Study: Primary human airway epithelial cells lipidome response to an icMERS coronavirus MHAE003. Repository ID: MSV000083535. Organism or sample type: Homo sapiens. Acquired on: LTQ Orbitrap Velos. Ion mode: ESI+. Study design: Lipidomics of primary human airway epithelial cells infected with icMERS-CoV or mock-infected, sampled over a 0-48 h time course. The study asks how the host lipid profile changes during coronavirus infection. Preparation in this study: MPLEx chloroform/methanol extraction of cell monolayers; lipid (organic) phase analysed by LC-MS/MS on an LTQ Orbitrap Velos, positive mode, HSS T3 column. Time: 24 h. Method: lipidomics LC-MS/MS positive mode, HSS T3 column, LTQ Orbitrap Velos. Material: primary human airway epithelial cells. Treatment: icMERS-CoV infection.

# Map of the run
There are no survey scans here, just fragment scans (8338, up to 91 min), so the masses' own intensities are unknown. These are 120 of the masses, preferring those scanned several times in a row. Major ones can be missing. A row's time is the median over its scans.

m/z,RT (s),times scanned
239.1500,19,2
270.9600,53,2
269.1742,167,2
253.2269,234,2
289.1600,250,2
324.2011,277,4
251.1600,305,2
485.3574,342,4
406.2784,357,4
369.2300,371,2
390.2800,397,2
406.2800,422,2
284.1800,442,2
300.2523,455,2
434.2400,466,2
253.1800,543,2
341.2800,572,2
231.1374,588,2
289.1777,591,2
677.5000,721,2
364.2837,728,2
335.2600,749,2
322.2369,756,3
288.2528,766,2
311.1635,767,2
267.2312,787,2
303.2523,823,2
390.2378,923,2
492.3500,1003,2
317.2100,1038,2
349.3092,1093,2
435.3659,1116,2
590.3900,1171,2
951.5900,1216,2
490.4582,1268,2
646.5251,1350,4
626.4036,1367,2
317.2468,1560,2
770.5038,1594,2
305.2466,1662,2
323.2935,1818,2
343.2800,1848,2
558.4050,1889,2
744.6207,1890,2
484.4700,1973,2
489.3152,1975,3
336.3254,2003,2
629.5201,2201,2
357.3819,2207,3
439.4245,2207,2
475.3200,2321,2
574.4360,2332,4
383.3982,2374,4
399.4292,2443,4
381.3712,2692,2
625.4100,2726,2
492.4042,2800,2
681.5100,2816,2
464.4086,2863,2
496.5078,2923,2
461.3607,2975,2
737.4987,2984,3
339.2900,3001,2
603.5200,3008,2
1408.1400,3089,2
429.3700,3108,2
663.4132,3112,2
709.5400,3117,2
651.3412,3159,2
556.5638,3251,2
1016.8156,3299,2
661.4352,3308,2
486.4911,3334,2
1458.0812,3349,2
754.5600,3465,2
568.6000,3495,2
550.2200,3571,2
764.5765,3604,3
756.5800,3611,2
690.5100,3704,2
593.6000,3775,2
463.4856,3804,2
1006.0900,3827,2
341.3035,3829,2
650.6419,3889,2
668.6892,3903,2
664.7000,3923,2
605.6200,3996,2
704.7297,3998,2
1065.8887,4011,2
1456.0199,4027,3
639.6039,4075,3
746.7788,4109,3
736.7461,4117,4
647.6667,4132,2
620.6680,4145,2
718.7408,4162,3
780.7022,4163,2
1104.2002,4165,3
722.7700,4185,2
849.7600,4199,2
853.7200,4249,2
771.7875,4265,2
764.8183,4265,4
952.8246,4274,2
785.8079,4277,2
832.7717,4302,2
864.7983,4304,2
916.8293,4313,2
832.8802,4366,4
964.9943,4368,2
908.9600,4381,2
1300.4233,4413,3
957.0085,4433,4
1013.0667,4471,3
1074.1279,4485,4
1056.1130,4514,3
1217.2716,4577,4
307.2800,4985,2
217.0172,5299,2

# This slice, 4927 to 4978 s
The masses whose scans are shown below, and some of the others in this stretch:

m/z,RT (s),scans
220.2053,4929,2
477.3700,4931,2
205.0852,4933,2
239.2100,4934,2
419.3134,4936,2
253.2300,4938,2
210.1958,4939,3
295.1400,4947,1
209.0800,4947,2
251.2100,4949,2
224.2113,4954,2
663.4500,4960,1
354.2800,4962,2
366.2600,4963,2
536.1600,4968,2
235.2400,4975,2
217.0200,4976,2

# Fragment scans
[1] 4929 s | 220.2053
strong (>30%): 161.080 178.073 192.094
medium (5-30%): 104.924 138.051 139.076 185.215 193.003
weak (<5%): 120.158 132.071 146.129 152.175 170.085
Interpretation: Tentative composition C15H26N+. A better scan would help confirm this. Much of the strong signal is not assigned to this ion.

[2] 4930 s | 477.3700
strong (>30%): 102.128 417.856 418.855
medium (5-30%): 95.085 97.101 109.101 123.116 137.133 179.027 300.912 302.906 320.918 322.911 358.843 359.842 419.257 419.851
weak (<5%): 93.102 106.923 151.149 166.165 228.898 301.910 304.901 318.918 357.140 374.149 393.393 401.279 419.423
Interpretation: Low-mass fragments fit 137.133 C10H17+, 123.116 C9H15+, 109.101 C8H13+, 102.128 C6H16N+, 95.085 C7H11+.

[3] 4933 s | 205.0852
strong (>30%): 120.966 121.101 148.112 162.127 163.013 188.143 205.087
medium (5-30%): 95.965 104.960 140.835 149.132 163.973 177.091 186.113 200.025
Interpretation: Losses from the precursor: CO to 177.091. Tentative composition C12H13O3+. This spectrum alone may not be enough to confirm it.

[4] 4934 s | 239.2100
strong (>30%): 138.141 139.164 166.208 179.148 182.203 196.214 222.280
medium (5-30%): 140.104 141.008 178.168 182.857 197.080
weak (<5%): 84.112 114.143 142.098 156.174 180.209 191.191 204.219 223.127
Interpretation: Composition C14H27N2O+; not identified further. A better scan would help confirm this. Much of the strong signal is not assigned to this ion.

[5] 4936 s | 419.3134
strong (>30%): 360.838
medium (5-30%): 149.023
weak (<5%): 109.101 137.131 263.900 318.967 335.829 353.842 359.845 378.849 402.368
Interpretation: Likely formula C26H42O4 ([M+H]+, ion C26H43O4+). Much of the strong signal is not assigned to this ion.

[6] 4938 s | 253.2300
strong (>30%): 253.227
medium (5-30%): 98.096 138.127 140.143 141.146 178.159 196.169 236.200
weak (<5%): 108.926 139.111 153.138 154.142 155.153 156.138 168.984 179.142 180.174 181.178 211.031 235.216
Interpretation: Unassigned.

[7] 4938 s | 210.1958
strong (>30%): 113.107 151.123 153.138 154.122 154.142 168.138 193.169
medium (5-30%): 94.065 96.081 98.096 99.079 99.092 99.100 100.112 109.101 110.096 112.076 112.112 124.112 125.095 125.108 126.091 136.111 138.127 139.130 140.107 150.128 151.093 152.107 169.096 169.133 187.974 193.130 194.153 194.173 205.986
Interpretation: Losses from the precursor: NH3 to 193.169, C3H9N to 151.123. Likely formula C12H23N3 ([M+H]+, ion C12H24N3+). A better scan would help confirm this.

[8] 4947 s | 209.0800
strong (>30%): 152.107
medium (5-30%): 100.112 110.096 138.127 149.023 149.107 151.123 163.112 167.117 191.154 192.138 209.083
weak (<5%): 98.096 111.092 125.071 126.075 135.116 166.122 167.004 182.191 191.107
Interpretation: Tentative composition C11H13O4+. A better scan would help confirm this.

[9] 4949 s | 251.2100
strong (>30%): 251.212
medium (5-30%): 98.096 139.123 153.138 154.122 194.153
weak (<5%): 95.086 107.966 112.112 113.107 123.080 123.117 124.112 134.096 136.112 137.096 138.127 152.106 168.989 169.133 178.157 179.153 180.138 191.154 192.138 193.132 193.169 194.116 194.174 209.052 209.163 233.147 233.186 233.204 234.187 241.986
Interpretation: Low-mass fragments fit 153.138 C9H17N2+, 139.123 C8H15N2+, 138.127 C9H16N+, 124.112 C8H14N+, 98.096 C6H12N+. Candidate ion formulas, none certain: C15H27N2O+, score 0.84. If right, neutral C15H26N2O, [M+H]+.

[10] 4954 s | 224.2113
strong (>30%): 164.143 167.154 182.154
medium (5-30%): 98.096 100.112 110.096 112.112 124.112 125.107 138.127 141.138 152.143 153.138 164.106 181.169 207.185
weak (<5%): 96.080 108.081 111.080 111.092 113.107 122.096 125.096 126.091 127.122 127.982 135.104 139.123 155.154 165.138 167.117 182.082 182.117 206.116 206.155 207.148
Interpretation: Losses from the precursor: NH3 to 207.185. Fragment formulas: 207.185 C13H23N2+, 167.154 C10H19N2+, 164.143 C11H18N+, 125.107 C7H13N2+. Likely formula C13H25N3 ([M+H]+, ion C13H26N3+).
Structure candidates for C13H25N3 [M+H]+, most likely first:
0.11 CC(C)C1N2CC3(C)CN1CC(C)(C2)C3N
0.89 not listed

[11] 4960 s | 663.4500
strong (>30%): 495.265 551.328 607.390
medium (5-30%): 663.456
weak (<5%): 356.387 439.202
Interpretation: Losses from the precursor: C4H8 to 607.390. Fragment formulas: 607.390 C38H56O4P+, 551.328 C34H48O4P+, 495.265 C30H40O4P+, 439.202 C26H32O4P+. [M+H]+ of C42H63O4P, probably Tris(2,4-di-tert-butylphenyl)phosphate, CC(C)(C)c1ccc(OP(=O)(Oc2ccc(C(C)(C)C)cc2C(C)(C)C)Oc2ccc(C(C)(C)C)cc2C(C)(C)C)c(C(C)(C)C)c1.
Structure candidates for C42H63O4P [M+H]+, most likely first:
0.80 Tris(2,4-di-tert-butylphenyl)phosphate, CC(C)(C)c1ccc(OP(=O)(Oc2ccc(C(C)(C)C)cc2C(C)(C)C)Oc2ccc(C(C)(C)C)cc2C(C)(C)C)c(C(C)(C)C)c1
0.04 tris(3,5-ditert-butylphenyl) phosphate, CC(C)(C)c1cc(OP(=O)(Oc2cc(C(C)(C)C)cc(C(C)(C)C)c2)Oc2cc(C(C)(C)C)cc(C(C)(C)C)c2)cc(C(C)(C)C)c1
0.16 not listed

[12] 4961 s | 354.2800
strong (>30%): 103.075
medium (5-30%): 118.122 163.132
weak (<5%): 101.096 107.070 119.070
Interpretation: Low-mass fragments fit 163.132 C8H19O3+, 118.122 C6H16NO+.

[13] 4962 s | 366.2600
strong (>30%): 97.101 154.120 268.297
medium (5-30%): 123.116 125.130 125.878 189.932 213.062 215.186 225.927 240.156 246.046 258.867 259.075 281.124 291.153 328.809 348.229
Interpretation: Low-mass fragments fit 123.116 C9H15+, 97.101 C7H13+.

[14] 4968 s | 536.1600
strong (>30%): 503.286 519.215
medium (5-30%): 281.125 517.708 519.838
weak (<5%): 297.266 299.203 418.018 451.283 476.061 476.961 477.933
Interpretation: Reads as siloxane background ion. A better scan would help confirm this.

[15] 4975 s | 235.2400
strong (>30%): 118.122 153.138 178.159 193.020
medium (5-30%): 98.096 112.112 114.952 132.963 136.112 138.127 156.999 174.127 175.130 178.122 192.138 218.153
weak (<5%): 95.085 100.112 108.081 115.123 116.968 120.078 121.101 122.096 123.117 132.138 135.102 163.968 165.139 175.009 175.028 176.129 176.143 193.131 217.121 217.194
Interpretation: Possibly a dimer of the ion at 118.122.

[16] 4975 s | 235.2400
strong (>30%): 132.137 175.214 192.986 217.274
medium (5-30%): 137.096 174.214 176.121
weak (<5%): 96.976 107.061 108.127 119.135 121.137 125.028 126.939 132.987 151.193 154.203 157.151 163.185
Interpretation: No annotation.

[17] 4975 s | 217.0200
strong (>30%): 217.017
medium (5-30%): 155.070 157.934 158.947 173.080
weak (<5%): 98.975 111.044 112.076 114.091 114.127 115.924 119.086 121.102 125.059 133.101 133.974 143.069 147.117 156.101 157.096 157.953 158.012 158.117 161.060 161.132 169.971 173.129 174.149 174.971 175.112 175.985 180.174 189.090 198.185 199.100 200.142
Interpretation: No annotation.

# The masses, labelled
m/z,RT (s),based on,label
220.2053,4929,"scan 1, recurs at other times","tentatively C15H26N+ (the spectrum may be mixed) (perhaps background, or a peak's tail)"
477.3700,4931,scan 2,not assigned
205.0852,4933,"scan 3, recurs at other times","tentatively C12H13O3+ (perhaps background, or a peak's tail)"
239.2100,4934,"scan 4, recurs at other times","probably C14H27N2O+ (the spectrum may be mixed) (perhaps background, or a peak's tail)"
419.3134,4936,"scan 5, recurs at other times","probably C26H42O4 [M+H]+ (the spectrum may be mixed) (perhaps background, or a peak's tail)"
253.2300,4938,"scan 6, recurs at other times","not assigned (perhaps background, or a peak's tail)"
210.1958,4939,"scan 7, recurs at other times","probably C12H23N3 [M+H]+ (perhaps background, or a peak's tail)"
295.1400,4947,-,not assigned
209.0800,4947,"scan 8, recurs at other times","tentatively C11H13O4+ (perhaps background, or a peak's tail)"
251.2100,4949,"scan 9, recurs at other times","not assigned (perhaps background, or a peak's tail)"
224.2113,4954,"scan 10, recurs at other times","probably C13H25N3 [M+H]+ (perhaps background, or a peak's tail)"
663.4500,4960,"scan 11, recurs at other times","likely Tris(2,4-di-tert-butylphenyl)phosphate, C42H63O4P [M+H]+, usually a lab contaminant (perhaps background, or a peak's tail)"
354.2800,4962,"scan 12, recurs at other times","not assigned (perhaps background, or a peak's tail)"
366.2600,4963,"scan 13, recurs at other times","not assigned (perhaps background, or a peak's tail)"
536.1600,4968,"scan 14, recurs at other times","probably a siloxane background ion (perhaps background, or a peak's tail)"
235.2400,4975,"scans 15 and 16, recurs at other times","not assigned (perhaps background, or a peak's tail)"
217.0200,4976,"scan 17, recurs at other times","not assigned (perhaps background, or a peak's tail)"